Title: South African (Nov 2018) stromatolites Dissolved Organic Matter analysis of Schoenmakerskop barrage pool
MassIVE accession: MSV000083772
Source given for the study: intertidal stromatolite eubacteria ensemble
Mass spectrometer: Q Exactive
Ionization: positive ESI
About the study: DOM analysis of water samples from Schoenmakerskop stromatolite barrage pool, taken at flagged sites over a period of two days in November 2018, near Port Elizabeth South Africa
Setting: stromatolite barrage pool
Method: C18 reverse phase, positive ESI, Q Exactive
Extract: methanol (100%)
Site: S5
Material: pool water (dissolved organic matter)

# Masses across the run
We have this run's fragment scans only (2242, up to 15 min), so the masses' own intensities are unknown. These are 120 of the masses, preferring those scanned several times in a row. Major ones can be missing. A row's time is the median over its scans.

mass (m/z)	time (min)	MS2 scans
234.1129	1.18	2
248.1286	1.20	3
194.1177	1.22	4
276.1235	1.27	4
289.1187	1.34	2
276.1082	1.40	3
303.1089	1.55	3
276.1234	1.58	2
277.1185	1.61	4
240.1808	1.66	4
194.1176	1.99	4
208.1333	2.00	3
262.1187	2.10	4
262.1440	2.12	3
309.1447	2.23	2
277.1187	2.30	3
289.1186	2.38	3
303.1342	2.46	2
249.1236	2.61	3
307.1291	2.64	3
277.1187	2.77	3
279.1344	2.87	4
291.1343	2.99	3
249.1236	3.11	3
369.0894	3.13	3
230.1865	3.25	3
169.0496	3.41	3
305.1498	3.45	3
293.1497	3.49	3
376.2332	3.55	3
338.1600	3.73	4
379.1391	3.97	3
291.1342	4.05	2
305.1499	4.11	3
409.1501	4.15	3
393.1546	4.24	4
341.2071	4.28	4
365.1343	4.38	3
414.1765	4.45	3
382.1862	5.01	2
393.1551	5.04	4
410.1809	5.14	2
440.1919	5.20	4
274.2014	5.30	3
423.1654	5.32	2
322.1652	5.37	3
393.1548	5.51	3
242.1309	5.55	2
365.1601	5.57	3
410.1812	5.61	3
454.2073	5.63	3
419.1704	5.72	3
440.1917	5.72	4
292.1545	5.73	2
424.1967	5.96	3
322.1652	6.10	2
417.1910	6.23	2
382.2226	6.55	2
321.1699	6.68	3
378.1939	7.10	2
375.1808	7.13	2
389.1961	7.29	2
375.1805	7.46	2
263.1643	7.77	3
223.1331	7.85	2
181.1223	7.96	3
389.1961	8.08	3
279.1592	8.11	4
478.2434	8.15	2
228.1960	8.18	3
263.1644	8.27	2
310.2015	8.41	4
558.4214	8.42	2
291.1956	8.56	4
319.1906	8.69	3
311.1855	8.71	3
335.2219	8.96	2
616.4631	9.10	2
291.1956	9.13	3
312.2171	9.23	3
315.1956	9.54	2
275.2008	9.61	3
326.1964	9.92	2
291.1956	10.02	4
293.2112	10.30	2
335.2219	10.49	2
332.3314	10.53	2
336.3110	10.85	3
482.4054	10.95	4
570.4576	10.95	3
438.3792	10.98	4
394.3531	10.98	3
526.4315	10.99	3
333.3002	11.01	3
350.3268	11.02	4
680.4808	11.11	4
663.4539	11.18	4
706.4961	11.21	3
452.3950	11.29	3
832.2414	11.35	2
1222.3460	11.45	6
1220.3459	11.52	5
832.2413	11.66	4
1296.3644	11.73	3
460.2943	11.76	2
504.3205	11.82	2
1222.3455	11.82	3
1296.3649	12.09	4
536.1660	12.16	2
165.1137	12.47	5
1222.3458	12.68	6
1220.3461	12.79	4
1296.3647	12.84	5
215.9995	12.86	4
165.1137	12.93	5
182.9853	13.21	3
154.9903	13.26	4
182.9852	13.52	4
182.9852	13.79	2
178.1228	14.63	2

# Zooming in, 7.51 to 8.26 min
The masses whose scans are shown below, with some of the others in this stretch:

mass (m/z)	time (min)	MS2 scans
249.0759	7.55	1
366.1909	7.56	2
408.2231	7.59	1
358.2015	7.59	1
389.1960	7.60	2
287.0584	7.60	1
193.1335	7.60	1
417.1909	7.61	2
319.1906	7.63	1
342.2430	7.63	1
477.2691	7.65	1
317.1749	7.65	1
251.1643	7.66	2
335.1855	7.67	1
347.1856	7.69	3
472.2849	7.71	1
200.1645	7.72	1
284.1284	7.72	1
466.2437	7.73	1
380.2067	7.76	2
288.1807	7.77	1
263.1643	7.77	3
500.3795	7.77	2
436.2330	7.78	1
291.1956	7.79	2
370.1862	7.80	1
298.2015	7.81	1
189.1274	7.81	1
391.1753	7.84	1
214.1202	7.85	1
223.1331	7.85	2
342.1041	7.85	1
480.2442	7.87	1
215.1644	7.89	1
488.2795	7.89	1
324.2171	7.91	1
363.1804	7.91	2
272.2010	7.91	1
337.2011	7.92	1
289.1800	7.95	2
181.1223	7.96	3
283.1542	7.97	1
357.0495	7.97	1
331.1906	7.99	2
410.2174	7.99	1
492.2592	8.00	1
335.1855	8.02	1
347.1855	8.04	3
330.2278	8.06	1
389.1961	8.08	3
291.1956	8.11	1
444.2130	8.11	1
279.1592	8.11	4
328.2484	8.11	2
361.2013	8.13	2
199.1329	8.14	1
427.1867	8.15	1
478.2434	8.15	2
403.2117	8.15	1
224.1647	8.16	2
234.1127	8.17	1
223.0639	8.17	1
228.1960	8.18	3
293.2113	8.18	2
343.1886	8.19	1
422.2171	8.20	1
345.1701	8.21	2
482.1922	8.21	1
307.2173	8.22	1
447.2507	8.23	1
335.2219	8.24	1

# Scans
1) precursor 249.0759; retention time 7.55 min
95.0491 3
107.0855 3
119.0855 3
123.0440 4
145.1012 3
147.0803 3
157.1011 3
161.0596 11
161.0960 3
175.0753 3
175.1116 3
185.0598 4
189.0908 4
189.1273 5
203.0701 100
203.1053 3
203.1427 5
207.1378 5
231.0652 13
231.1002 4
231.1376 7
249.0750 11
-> C13H13O5+; most likely C13H12O5 as [M+H]+. No structure assigned. (p = 0.87).
Fragment ions: 161.0596 C10H9O2+ (C3H4O3 lost) | 185.0598 C12H9O2+ (CH2O2 + H2O lost) | 203.0701 C12H11O3+ (CH2O2 lost) | 231.0652 C13H11O4+ (H2O lost) | 249.0750 precursor

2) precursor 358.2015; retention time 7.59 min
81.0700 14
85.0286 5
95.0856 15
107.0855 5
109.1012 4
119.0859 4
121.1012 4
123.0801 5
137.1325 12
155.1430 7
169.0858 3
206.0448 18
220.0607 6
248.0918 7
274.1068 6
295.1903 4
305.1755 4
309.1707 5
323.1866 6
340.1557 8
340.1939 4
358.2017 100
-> The ion is C21H28NO4+. (p = 0.96).
Fragment ions: 81.0700 C6H9+ | 85.0286 C4H5O2+ | 95.0856 C7H11+ | 107.0855 C8H11+ | 109.1012 C8H13+ | 119.0859 C9H11+ | 137.1325 C10H17+ | 155.1430 C10H19O+ | 169.0858 C9H13O3+ (C12H15NO lost) | 206.0448 C10H8NO4+ (C11H20 lost) | 220.0607 C11H10NO4+ (C10H18 lost) | 248.0918 C13H14NO4+ (C8H14 lost) | 274.1068 C15H16NO4+ (C6H12 lost) | 305.1755 C18H25O4+ (C3H3N lost) | 358.2017 precursor

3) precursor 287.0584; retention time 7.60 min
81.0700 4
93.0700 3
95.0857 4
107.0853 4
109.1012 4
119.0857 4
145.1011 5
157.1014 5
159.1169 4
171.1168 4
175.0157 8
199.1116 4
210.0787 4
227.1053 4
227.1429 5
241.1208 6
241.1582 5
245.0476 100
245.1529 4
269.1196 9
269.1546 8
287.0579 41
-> The ion is C15H12ClN2O2+. (p = 0.99).
Fragment ions: 245.0476 C13H10ClN2O+ (C2H2O lost) | 287.0579 precursor

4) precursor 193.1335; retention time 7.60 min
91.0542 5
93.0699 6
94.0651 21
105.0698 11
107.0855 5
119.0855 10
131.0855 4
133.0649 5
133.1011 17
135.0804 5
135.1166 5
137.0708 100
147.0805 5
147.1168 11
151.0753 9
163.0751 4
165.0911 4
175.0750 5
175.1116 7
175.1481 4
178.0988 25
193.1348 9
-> C11H17N2O+; most likely C11H16N2O as [M+H]+. No structure assigned. (p = 0.94). Class: Benzene and substituted derivatives.
Fragment ions: 91.0542 C7H7+ (C4H10N2O lost) | 93.0699 C7H9+ (C4H8N2O lost) | 94.0651 C6H8N+ (C5H9NO lost) | 105.0698 C8H9+ (C3H8N2O lost) | 107.0855 C8H11+ (C3H6N2O lost) | 119.0855 C9H11+ (C2H6N2O lost) | 133.0649 C9H9O+ (C2H8N2 lost) | 133.1011 C10H13+ (CH4N2O lost) | 135.1166 C10H15+ (CH2N2O lost) | 137.0708 C7H9N2O+ (C4H8 lost) | 147.0805 C10H11O+ (CH6N2 lost) | 193.1348 precursor

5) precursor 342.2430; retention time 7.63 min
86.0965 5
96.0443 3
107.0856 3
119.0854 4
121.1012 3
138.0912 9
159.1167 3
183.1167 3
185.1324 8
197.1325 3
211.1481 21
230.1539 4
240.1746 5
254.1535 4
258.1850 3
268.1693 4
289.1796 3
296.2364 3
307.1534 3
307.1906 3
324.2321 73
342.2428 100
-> The ion is C22H32NO2+. (p = 1.00).
Fragment ions: 86.0965 C5H12N+ | 96.0443 C5H6NO+ | 119.0854 C9H11+ | 138.0912 C8H12NO+ | 185.1324 C14H17+ (C8H15NO2 lost) | 211.1481 C16H19+ (C6H13NO2 lost) | 230.1539 C15H20NO+ (C7H12O lost) | 240.1746 C17H22N+ (C5H10O2 lost) | 254.1535 C17H20NO+ (C5H12O lost) | 258.1850 C17H24NO+ (C5H8O lost) | 268.1693 C18H22NO+ (C4H10O lost) | 324.2321 C22H30NO+ (H2O lost) | 342.2428 precursor

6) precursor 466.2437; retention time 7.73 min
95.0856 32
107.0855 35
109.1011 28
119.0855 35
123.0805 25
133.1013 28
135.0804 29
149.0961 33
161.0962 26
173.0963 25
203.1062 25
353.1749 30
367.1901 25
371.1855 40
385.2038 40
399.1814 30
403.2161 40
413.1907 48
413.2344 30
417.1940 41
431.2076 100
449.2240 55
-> C24H36NO8+; most likely C24H32O8 as [M+NH4]+. No structure assigned. (p = 0.94).
Fragment ions: 95.0856 C7H11+ | 107.0855 C8H11+ | 109.1011 C8H13+ | 119.0855 C9H11+ | 133.1013 C10H13+ | 149.0961 C10H13O+ | 161.0962 C11H13O+ | 173.0963 C12H13O+ | 203.1062 C13H15O2+ | 353.1749 C22H25O4+ | 367.1901 C23H27O4+ | 371.1855 C22H27O5+ | 431.2076 C24H31O7+ (H2O + NH3 lost)

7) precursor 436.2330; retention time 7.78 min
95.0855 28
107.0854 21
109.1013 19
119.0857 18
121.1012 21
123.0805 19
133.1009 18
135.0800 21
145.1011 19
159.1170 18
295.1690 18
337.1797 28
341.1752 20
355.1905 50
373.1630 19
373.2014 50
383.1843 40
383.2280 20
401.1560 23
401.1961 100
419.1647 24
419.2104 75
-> C23H34NO7+; most likely C23H30O7 as [M+NH4]+. No structure assigned. (p = 0.93).
Fragment ions: 95.0855 C7H11+ | 107.0854 C8H11+ | 109.1013 C8H13+ | 119.0857 C9H11+ | 133.1009 C10H13+ | 145.1011 C11H13+ | 159.1170 C12H15+ | 295.1690 C20H23O2+ | 337.1797 C22H25O3+ | 341.1752 C21H25O4+ | 355.1905 C22H27O4+ | 373.2014 C22H29O5+ (CH5NO2 lost) | 383.1843 C23H27O5+ (2 H2O + NH3 lost) | 401.1961 C23H29O6+ (H2O + NH3 lost)

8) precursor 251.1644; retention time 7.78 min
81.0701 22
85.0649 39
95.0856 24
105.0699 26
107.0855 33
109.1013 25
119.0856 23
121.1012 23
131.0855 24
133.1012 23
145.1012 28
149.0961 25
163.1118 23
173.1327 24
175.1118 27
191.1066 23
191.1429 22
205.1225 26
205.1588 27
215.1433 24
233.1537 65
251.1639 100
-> C15H23O3+; most likely C15H22O3 as [M+H]+. No structure assigned. (p = 0.91).
Fragment ions: 81.0701 C6H9+ (C9H14O3 lost) | 85.0649 C5H9O+ (C10H14O2 lost) | 95.0856 C7H11+ (C8H12O3 lost) | 105.0699 C8H9+ (C7H14O3 lost) | 107.0855 C8H11+ (C7H12O3 lost) | 109.1013 C8H13+ (C7H10O3 lost) | 119.0856 C9H11+ (C6H12O3 lost) | 131.0855 C10H11+ (C5H12O3 lost) | 133.1012 C10H13+ (C5H10O3 lost) | 145.1012 C11H13+ (C4H10O3 lost) | 149.0961 C10H13O+ (C5H10O2 lost) | 163.1118 C11H15O+ (C4H8O2 lost) | 173.1327 C13H17+ (C2H6O3 lost) | 175.1118 C12H15O+ (C3H8O2 lost) | 191.1066 C12H15O2+ (C3H8O lost) | 191.1429 C13H19O+ (C2H4O2 lost) | 205.1225 C13H17O2+ (C2H6O lost) | 205.1588 C14H21O+ (CH2O2 lost) | 215.1433 C15H19O+ (2 H2O lost) | 233.1537 C15H21O2+ (H2O lost) | 251.1639 precursor

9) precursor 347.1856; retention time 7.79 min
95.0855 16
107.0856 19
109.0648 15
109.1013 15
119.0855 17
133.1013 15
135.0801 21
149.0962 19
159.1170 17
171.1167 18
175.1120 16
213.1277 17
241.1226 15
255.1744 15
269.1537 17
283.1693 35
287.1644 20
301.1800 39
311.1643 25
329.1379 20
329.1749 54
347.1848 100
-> The ion is C20H27O5+. (p = 1.00).
Fragment ions: 95.0855 C7H11+ | 107.0856 C8H11+ | 109.0648 C7H9O+ | 109.1013 C8H13+ | 119.0855 C9H11+ | 133.1013 C10H13+ | 149.0962 C10H13O+ (C10H14O4 lost) | 159.1170 C12H15+ (C8H12O5 lost) | 171.1167 C13H15+ (C7H12O5 lost) | 175.1120 C12H15O+ (C8H12O4 lost) | 213.1277 C15H17O+ (C5H10O4 lost) | 241.1226 C16H17O2+ (C4H10O3 lost) | 255.1744 C18H23O+ (C2H4O4 lost) | 269.1537 C18H21O2+ (C2H6O3 lost) | 283.1693 C19H23O2+ (CH2O2 + H2O lost) | 287.1644 C18H23O3+ (C2H4O2 lost) | 301.1800 C19H25O3+ (CH2O2 lost) | 311.1643 C20H23O3+ (2 H2O lost) | 329.1749 C20H25O4+ (H2O lost) | 347.1848 precursor

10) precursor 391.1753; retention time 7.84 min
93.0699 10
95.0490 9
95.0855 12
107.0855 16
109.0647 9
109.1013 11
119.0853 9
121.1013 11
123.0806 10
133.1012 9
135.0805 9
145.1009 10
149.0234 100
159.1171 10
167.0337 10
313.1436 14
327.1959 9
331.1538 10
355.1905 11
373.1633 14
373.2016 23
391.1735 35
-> The ion is C21H27O7+. (p = 0.95).
Fragment ions: 93.0699 C7H9+ | 95.0490 C6H7O+ | 95.0855 C7H11+ | 107.0855 C8H11+ | 109.0647 C7H9O+ | 109.1013 C8H13+ | 119.0853 C9H11+ | 133.1012 C10H13+ | 145.1009 C11H13+ | 149.0234 C8H5O3+ | 159.1171 C12H15+ | 167.0337 C8H7O4+ | 313.1436 C19H21O4+ (C2H6O3 lost) | 331.1538 C19H23O5+ (C2H4O2 lost) | 391.1735 precursor

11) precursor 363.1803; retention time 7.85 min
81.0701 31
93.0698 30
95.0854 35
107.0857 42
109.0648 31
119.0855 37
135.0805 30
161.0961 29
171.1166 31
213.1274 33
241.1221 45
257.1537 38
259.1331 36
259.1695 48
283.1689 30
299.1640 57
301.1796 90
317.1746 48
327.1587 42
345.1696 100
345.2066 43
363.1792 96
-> The ion is C20H27O6+. (p = 1.00).
Fragment ions: 81.0701 C6H9+ | 93.0698 C7H9+ | 95.0854 C7H11+ | 107.0857 C8H11+ | 109.0648 C7H9O+ | 119.0855 C9H11+ | 161.0961 C11H13O+ | 171.1166 C13H15+ (C7H12O6 lost) | 213.1274 C15H17O+ (C5H10O5 lost) | 241.1221 C16H17O2+ (C4H10O4 lost) | 257.1537 C17H21O2+ (C3H6O4 lost) | 259.1331 C16H19O3+ (C4H8O3 lost) | 259.1695 C17H23O2+ (C3H4O4 lost) | 283.1689 C19H23O2+ (CH4O4 lost) | 299.1640 C19H23O3+ (CH2O2 + H2O lost) | 301.1796 C19H25O3+ (CH2O3 lost) | 317.1746 C19H25O4+ (CH2O2 lost) | 327.1587 C20H23O4+ (2 H2O lost) | 345.1696 C20H25O5+ (H2O lost) | 363.1792 precursor

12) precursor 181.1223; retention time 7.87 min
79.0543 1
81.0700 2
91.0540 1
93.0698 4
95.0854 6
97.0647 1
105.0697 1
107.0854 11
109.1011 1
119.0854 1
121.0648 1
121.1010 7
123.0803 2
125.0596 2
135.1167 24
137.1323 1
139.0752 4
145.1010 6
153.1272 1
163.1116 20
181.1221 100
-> C11H16O2, seen as [M+H]+. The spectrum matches Dihydroactinidiolide, CC1(C)CCCC2(C)OC(=O)C=C12 (MSI level 2).
Fragment ions: 79.0543 C6H7+ (C5H10O2 lost) | 81.0700 C6H9+ (C5H8O2 lost) | 91.0540 C7H7+ (C4H10O2 lost) | 93.0698 C7H9+ (C4H8O2 lost) | 95.0854 C7H11+ (C4H6O2 lost) | 97.0647 C6H9O+ (C5H8O lost) | 105.0697 C8H9+ (C3H8O2 lost) | 107.0854 C8H11+ (C3H6O2 lost) | 109.1011 C8H13+ (C3H4O2 lost) | 119.0854 C9H11+ (C2H6O2 lost) | 121.0648 C8H9O+ (C3H8O lost) | 125.0596 C7H9O2+ (C4H8 lost) | 135.1167 C10H15+ (CH2O2 lost) | 137.1323 C10H17+ (CO2 lost) | 139.0752 C8H11O2+ (C3H6 lost) | 145.1010 C11H13+ (2 H2O lost) | 153.1272 C10H17O+ (CO lost) | 163.1116 C11H15O+ (H2O lost) | 181.1221 precursor

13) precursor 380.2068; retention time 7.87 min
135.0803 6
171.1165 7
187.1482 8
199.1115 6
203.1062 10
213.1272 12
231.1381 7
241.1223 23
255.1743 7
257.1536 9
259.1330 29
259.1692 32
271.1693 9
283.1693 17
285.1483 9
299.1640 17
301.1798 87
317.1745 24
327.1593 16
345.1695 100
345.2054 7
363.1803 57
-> C20H30NO6+; most likely C20H26O6 as [M+NH4]+. No structure assigned. (p = 0.99).
Fragment ions: 171.1165 C13H15+ | 187.1482 C14H19+ (C6H11NO6 lost) | 199.1115 C14H15O+ (C6H15NO5 lost) | 203.1062 C13H15O2+ (C7H15NO4 lost) | 213.1272 C15H17O+ (C5H13NO5 lost) | 231.1381 C15H19O2+ (C5H11NO4 lost) | 255.1743 C18H23O+ (C2H7NO5 lost) | 257.1536 C17H21O2+ (C3H9NO4 lost) | 259.1330 C16H19O3+ (C4H11NO3 lost) | 259.1692 C17H23O2+ (C3H7NO4 lost) | 271.1693 C18H23O2+ (C2H7NO4 lost) | 283.1693 C19H23O2+ | 285.1483 C18H21O3+ | 299.1640 C19H23O3+ | 301.1798 C19H25O3+ (CH5NO3 lost) | 317.1745 C19H25O4+ (CH5NO2 lost) | 327.1593 C20H23O4+ (2 H2O + NH3 lost) | 345.1695 C20H25O5+ (H2O + NH3 lost) | 363.1803 C20H27O6+ (NH3 lost)

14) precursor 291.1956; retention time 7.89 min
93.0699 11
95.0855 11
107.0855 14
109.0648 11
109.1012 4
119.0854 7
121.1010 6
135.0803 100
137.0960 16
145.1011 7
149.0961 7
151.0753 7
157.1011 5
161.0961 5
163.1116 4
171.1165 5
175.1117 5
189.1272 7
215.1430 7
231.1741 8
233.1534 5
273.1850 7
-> The ion is C18H27O3+. (p = 1.00).
Fragment ions: 93.0699 C7H9+ (C11H18O3 lost) | 95.0855 C7H11+ (C11H16O3 lost) | 107.0855 C8H11+ (C10H16O3 lost) | 109.0648 C7H9O+ (C11H18O2 lost) | 109.1012 C8H13+ (C10H14O3 lost) | 119.0854 C9H11+ (C9H16O3 lost) | 137.0960 C9H13O+ (C9H14O2 lost) | 145.1011 C11H13+ (C7H14O3 lost) | 149.0961 C10H13O+ (C8H14O2 lost) | 151.0753 C9H11O2+ (C9H16O lost) | 157.1011 C12H13+ (C6H14O3 lost) | 161.0961 C11H13O+ (C7H14O2 lost) | 163.1116 C11H15O+ (C7H12O2 lost) | 171.1165 C13H15+ (C5H12O3 lost) | 175.1117 C12H15O+ (C6H12O2 lost) | 189.1272 C13H17O+ (C5H10O2 lost) | 215.1430 C15H19O+ (C3H8O2 lost) | 231.1741 C16H23O+ (C2H4O2 lost) | 233.1534 C15H21O2+ (C3H6O lost) | 273.1850 C18H25O2+ (H2O lost)

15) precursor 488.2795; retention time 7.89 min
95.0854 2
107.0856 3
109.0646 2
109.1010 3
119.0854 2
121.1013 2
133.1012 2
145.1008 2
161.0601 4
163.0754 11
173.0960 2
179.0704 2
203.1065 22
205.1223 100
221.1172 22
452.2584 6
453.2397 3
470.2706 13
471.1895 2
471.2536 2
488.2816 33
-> Ion formula probably C31H38NO4+. (p = 0.75).
Fragment ions: 161.0601 C10H9O2+ | 163.0754 C10H11O2+ | 203.1065 C13H15O2+ | 205.1223 C13H17O2+ | 221.1172 C13H17O3+ | 452.2584 C31H34NO2+ (2 H2O lost) | 488.2816 precursor

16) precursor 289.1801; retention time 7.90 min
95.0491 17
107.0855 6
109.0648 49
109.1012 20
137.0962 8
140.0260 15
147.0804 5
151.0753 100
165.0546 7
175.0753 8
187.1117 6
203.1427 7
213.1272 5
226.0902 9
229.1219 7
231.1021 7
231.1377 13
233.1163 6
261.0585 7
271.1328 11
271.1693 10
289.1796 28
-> The ion is C18H25O3+. (p = 1.00).
Fragment ions: 95.0491 C6H7O+ (C12H18O2 lost) | 107.0855 C8H11+ (C10H14O3 lost) | 109.0648 C7H9O+ (C11H16O2 lost) | 109.1012 C8H13+ (C10H12O3 lost) | 137.0962 C9H13O+ (C9H12O2 lost) | 147.0804 C10H11O+ (C8H14O2 lost) | 151.0753 C9H11O2+ (C9H14O lost) | 165.0546 C9H9O3+ (C9H16 lost) | 175.0753 C11H11O2+ (C7H14O lost) | 187.1117 C13H15O+ (C5H10O2 lost) | 203.1427 C14H19O+ (C4H6O2 lost) | 213.1272 C15H17O+ (C3H8O2 lost) | 229.1219 C15H17O2+ (C3H8O lost) | 231.1021 C14H15O3+ (C4H10 lost) | 231.1377 C15H19O2+ (C3H6O lost) | 233.1163 C14H17O3+ (C4H8 lost) | 271.1693 C18H23O2+ (H2O lost) | 289.1796 precursor

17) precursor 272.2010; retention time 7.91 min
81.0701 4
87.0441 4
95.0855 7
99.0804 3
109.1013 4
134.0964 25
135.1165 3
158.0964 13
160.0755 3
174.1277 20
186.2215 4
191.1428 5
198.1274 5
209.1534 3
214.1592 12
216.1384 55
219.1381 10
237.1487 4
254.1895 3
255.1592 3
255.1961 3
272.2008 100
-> C18H26NO+; most likely C18H25NO as [M+H]+. No structure assigned. (p = 0.88).
Fragment ions: 81.0701 C6H9+ (C12H17NO lost) | 95.0855 C7H11+ (C11H15NO lost) | 99.0804 C6H11O+ (C12H15N lost) | 109.1013 C8H13+ (C10H13NO lost) | 134.0964 C9H12N+ (C9H14O lost) | 135.1165 C10H15+ (C8H11NO lost) | 158.0964 C11H12N+ (C7H14O lost) | 160.0755 C10H10NO+ (C8H16 lost) | 174.1277 C12H16N+ (C6H10O lost) | 191.1428 C13H19O+ (C5H7N lost) | 198.1274 C14H16N+ (C4H10O lost) | 214.1592 C15H20N+ (C3H6O lost) | 216.1384 C14H18NO+ (C4H8 lost) | 254.1895 C18H24N+ (H2O lost) | 272.2008 precursor

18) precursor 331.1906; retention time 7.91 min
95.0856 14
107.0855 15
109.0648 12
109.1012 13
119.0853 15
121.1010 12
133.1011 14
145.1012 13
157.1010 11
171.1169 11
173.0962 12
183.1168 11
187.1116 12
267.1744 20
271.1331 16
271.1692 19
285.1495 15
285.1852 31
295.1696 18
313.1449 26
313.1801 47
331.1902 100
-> The ion is C20H27O4+. (p = 1.00).
Fragment ions: 95.0856 C7H11+ | 107.0855 C8H11+ | 109.0648 C7H9O+ | 109.1012 C8H13+ | 119.0853 C9H11+ | 133.1011 C10H13+ (C10H14O4 lost) | 145.1012 C11H13+ (C9H14O4 lost) | 157.1010 C12H13+ (C8H14O4 lost) | 171.1169 C13H15+ (C7H12O4 lost) | 173.0962 C12H13O+ (C8H14O3 lost) | 183.1168 C14H15+ (C6H12O4 lost) | 187.1116 C13H15O+ (C7H12O3 lost) | 267.1744 C19H23O+ (CH2O2 + H2O lost) | 271.1331 C17H19O3+ (C3H8O lost) | 271.1692 C18H23O2+ (C2H4O2 lost) | 285.1852 C19H25O2+ (CH2O2 lost) | 295.1696 C20H23O2+ (2 H2O lost) | 313.1801 C20H25O3+ (H2O lost) | 331.1902 precursor

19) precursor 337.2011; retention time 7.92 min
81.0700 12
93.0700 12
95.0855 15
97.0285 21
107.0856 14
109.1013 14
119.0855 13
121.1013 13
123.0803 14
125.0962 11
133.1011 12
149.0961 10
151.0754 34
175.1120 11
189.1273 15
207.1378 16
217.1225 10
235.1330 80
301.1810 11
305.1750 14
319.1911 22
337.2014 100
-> The ion is C19H29O5+. (p = 1.00).
Fragment ions: 81.0700 C6H9+ | 93.0700 C7H9+ | 95.0855 C7H11+ | 97.0285 C5H5O2+ | 107.0856 C8H11+ | 109.1013 C8H13+ | 119.0855 C9H11+ | 125.0962 C8H13O+ | 133.1011 C10H13+ | 149.0961 C10H13O+ (C9H16O4 lost) | 151.0754 C9H11O2+ (C10H18O3 lost) | 175.1120 C12H15O+ (C7H14O4 lost) | 189.1273 C13H17O+ (C6H12O4 lost) | 207.1378 C13H19O2+ (C6H10O3 lost) | 217.1225 C14H17O2+ (C5H12O3 lost) | 235.1330 C14H19O3+ (C5H10O2 lost) | 305.1750 C18H25O4+ (CH4O lost) | 319.1911 C19H27O4+ (H2O lost) | 337.2014 precursor

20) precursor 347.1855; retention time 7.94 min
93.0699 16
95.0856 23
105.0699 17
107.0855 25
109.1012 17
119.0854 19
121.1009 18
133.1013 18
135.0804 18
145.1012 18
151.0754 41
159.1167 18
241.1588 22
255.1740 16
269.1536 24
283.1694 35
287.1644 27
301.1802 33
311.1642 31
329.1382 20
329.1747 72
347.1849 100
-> The ion is C20H27O5+. (p = 1.00).
Fragment ions: 93.0699 C7H9+ | 95.0856 C7H11+ | 105.0699 C8H9+ | 107.0855 C8H11+ | 109.1012 C8H13+ | 119.0854 C9H11+ | 133.1013 C10H13+ | 145.1012 C11H13+ | 151.0754 C9H11O2+ (C11H16O3 lost) | 159.1167 C12H15+ (C8H12O5 lost) | 241.1588 C17H21O+ (C3H6O4 lost) | 255.1740 C18H23O+ (C2H4O4 lost) | 269.1536 C18H21O2+ (C2H6O3 lost) | 283.1694 C19H23O2+ (CH2O2 + H2O lost) | 287.1644 C18H23O3+ (C2H4O2 lost) | 301.1802 C19H25O3+ (CH2O2 lost) | 311.1642 C20H23O3+ (2 H2O lost) | 329.1747 C20H25O4+ (H2O lost) | 347.1849 precursor

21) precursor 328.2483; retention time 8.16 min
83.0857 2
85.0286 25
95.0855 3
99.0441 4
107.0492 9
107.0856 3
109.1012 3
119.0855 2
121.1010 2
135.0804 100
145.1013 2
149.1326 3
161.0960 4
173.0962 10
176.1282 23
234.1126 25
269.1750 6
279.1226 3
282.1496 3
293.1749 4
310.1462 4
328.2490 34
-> The ion is C18H34NO4+. This scan alone may not settle the call. (p = 0.92).
Fragment ions: 85.0286 C4H5O2+ | 107.0492 C7H7O+ | 173.0962 C12H13O+ | 176.1282 C8H18NO3+ (C10H16O lost) | 269.1750 C15H25O4+ (C3H9N lost) | 328.2490 precursor

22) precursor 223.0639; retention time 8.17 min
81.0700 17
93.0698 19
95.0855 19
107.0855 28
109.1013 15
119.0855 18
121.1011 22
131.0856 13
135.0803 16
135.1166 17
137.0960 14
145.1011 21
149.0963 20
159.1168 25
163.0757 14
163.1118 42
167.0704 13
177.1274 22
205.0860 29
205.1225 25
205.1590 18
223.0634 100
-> Low-mass fragments fit 131.0856 C10H11+, 119.0855 C9H11+, 107.0855 C8H11+, 95.0855 C7H11+, 93.0698 C7H9+, 81.0700 C6H9+.

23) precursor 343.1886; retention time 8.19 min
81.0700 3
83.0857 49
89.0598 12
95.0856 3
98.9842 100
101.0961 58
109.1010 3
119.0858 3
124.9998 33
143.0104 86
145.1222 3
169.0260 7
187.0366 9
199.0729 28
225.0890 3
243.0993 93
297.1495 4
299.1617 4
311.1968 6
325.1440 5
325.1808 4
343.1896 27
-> [M+H]+ of C14H31O7P; best candidate, uncertain: bis(2-butoxyethyl) 2-hydroxyethyl phosphate, CCCCOCCOP(=O)(OCCO)OCCOCCCC. (p = 0.63).
Fragment ions: 83.0857 C6H11+ | 89.0598 C4H9O2+ | 98.9842 H4O4P+ | 101.0961 C6H13O+ | 124.9998 C2H6O4P+ | 143.0104 C2H8O5P+ | 169.0260 C4H10O5P+ (C10H22O2 lost) | 187.0366 C4H12O6P+ (C10H20O lost) | 199.0729 C6H16O5P+ (C8H16O2 lost) | 243.0993 C8H20O6P+ (C6H12O lost) | 343.1896 precursor
Possible structures for C14H31O7P [M+H]+ (probability): 0.63 bis(2-butoxyethyl) 2-hydroxyethyl phosphate, CCCCOCCOP(=O)(OCCO)OCCOCCCC | 0.05 CCCCOCCOCCOP(=O)(O)OCCOCCCC (in silico) | 0.32 other

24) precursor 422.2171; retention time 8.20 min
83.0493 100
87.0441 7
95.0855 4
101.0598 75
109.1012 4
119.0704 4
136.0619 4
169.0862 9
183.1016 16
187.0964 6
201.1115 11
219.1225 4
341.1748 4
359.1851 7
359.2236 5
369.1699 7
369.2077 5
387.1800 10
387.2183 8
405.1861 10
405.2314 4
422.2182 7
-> C22H32NO7+; most likely C22H28O7 as [M+NH4]+. No structure assigned. (p = 0.81).
Fragment ions: 83.0493 C5H7O+ | 87.0441 C4H7O2+ | 101.0598 C5H9O2+ | 109.1012 C8H13+ | 119.0704 C5H11O3+ | 169.0862 C9H13O3+ | 183.1016 C10H15O3+ | 187.0964 C9H15O4+ | 201.1115 C10H17O4+ | 219.1225 C10H19O5+ | 341.1748 C21H25O4+ | 359.1851 C21H27O5+ (CH5NO2 lost) | 369.1699 C22H25O5+ (2 H2O + NH3 lost) | 387.1800 C22H27O6+ (H2O + NH3 lost) | 422.2182 precursor
Possible structures for C22H28O7 [M+NH4]+ (probability): 0.18 Scytalidic-acid, CCCCCC1CC2=C(CC(O)(CCCC)CC3=C1C(=O)OC3=O)C(=O)OC2=O | 0.82 other

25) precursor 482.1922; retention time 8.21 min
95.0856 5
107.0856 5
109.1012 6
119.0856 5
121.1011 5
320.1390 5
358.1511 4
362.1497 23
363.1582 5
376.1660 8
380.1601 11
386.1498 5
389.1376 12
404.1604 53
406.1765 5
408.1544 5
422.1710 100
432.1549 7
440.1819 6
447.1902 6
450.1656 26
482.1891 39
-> C25H28N3O7+; most likely C25H27N3O7 as [M+H]+. No structure assigned. (p = 0.85).
Fragment ions: 95.0856 C7H11+ | 107.0856 C8H11+ | 109.1012 C8H13+ | 119.0856 C9H11+ | 320.1390 C19H18N3O2+ (C6H10O5 lost) | 362.1497 C21H20N3O3+ (C4H8O4 lost) | 363.1582 C23H23O4+ (C2H5N3O3 lost) | 376.1660 C22H22N3O3+ (C3H6O4 lost) | 380.1601 C21H22N3O4+ (C4H6O3 lost) | 386.1498 C23H20N3O3+ | 389.1376 C24H21O5+ (CH7N3O2 lost) | 404.1604 C23H22N3O4+ (C2H6O3 lost) | 406.1765 C23H24N3O4+ (C2H4O3 lost) | 408.1544 C22H22N3O5+ (C3H6O2 lost) | 422.1710 C23H24N3O5+ (C2H4O2 lost) | 432.1549 C24H22N3O5+ | 440.1819 C23H26N3O6+ (C2H2O lost) | 450.1656 C24H24N3O6+ (CH4O lost) | 482.1891 precursor

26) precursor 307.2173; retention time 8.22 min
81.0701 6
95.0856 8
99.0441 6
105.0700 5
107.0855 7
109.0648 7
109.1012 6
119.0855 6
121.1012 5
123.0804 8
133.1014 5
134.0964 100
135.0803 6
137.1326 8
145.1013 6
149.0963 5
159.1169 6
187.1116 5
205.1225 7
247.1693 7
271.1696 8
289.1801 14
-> Low-mass fragments fit 159.1169 C12H15+, 145.1013 C11H13+, 137.1326 C10H17+, 134.0964 C9H12N+, 133.1014 C10H13+, 119.0855 C9H11+, 109.1012 C8H13+, 107.0855 C8H11+, 105.0700 C8H9+, 99.0441 C5H7O2+, 95.0856 C7H11+, 81.0701 C6H9+. Formula candidates: C21H27N2+ 0.25.

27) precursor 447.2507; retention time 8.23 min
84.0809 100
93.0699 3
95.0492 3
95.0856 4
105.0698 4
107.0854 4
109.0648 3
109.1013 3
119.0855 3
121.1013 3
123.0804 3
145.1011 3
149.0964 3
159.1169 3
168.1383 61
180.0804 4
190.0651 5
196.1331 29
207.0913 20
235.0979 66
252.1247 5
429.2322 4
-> [M+H]+ of C25H30N6O2, probably CCCCC(=O)NC1(C(=O)NCc2ccc(-c3ccccc3-c3nn[nH]n3)cc2)CCCC1. (p = 0.72).
Fragment ions: 84.0809 C5H10N+ | 107.0854 C8H11+ | 168.1383 C10H18NO+ (piece *C1(NC(=O)CCCC)CCCC1) | 180.0804 C13H10N+ | 190.0651 C14H8N+ | 196.1331 C11H18NO2+ (piece *C(=O)C1(NC(=O)CCCC)CCCC1) | 207.0913 C14H11N2+ | 235.0979 C14H11N4+ (piece *Cc1ccc(-c2ccccc2-c2nn[nH]n2)cc1) | 252.1247 C14H14N5+ (piece *NCc1ccc(-c2ccccc2-c2nn[nH]n2)cc1)
Possible structures for C25H30N6O2 [M+H]+ (probability): 0.72 CCCCC(=O)NC1(C(=O)NCc2ccc(-c3ccccc3-c3nn[nH]n3)cc2)CCCC1 | 0.28 other

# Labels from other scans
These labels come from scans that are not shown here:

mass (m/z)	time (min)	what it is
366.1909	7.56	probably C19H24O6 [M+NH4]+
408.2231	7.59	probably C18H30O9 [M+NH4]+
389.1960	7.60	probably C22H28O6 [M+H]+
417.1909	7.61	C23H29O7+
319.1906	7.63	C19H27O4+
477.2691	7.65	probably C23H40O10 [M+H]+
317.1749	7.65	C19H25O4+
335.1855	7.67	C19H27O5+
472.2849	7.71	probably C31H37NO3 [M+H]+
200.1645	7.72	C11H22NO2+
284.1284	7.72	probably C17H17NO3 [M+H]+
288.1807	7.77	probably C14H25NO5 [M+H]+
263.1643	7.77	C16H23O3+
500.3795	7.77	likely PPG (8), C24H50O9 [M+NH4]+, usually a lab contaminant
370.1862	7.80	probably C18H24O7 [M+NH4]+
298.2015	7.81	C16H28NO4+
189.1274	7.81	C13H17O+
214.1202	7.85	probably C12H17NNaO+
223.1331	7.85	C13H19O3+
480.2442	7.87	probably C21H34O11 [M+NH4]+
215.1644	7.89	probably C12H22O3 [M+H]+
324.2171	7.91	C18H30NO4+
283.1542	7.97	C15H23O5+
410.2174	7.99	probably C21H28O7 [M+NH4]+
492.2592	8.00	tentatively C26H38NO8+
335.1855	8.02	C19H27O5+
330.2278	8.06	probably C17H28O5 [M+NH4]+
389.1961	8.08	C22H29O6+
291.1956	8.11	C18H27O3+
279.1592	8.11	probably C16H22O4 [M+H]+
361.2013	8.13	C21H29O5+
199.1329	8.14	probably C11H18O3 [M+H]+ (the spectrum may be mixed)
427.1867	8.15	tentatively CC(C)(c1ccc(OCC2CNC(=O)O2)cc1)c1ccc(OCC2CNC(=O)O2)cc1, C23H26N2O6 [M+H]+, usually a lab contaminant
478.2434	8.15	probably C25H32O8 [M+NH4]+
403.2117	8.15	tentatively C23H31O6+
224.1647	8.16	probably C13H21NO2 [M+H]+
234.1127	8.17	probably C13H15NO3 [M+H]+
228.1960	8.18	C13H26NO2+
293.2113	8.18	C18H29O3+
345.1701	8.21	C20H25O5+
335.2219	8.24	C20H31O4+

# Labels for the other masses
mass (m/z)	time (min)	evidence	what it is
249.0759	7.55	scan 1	probably C13H12O5 [M+H]+
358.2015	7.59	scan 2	C21H28NO4+
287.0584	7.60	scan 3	C15H12ClN2O2+
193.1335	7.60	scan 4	probably C11H16N2O [M+H]+
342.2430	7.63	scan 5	C22H32NO2+
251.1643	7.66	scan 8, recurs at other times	probably C15H22O3 [M+H]+ (perhaps background, or a peak's tail)
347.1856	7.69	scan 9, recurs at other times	C20H27O5+ (perhaps background, or a peak's tail)
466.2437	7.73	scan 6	probably C24H32O8 [M+NH4]+
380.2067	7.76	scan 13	probably C20H26O6 [M+NH4]+
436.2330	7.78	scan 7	probably C23H30O7 [M+NH4]+
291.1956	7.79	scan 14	C18H27O3+
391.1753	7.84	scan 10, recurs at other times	C21H27O7+ (perhaps background, or a peak's tail)
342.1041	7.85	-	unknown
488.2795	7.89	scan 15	tentatively C31H38NO4+
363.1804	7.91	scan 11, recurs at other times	C20H27O6+ (perhaps background, or a peak's tail)
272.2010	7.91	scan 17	probably C18H25NO [M+H]+
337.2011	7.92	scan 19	C19H29O5+
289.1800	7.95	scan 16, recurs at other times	C18H25O3+ (perhaps background, or a peak's tail)
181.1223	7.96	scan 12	putatively Dihydroactinidiolide, C11H16O2 [M+H]+
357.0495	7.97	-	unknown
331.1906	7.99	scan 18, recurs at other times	C20H27O4+ (perhaps background, or a peak's tail)
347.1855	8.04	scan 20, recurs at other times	C20H27O5+ (perhaps background, or a peak's tail)
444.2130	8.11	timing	probably [M+NH4]+ of the molecule that gives 427.1867 (C23H26N2O6), usually a lab contaminant
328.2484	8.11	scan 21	probably C18H34NO4+
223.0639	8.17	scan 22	unknown
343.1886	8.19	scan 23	tentatively bis(2-butoxyethyl) 2-hydroxyethyl phosphate, C14H31O7P [M+H]+, usually a lab contaminant
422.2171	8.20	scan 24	probably C22H28O7 [M+NH4]+
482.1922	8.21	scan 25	probably C25H27N3O7 [M+H]+
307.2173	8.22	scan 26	unknown
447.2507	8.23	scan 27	likely CCCCC(=O)NC1(C(=O)NCc2ccc(-c3ccccc3-c3nn[nH]n3)cc2)CCCC1, C25H30N6O2 [M+H]+

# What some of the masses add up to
- At 8.15 min, 2 masses probably come from one molecule, tentatively CC(C)(c1ccc(OCC2CNC(=O)O2)cc1)c1ccc(OCC2CNC(=O)O2)cc1 (C23H26N2O6), usually a lab contaminant: 427.1867 [M+H]+ and 444.2130 [M+NH4]+.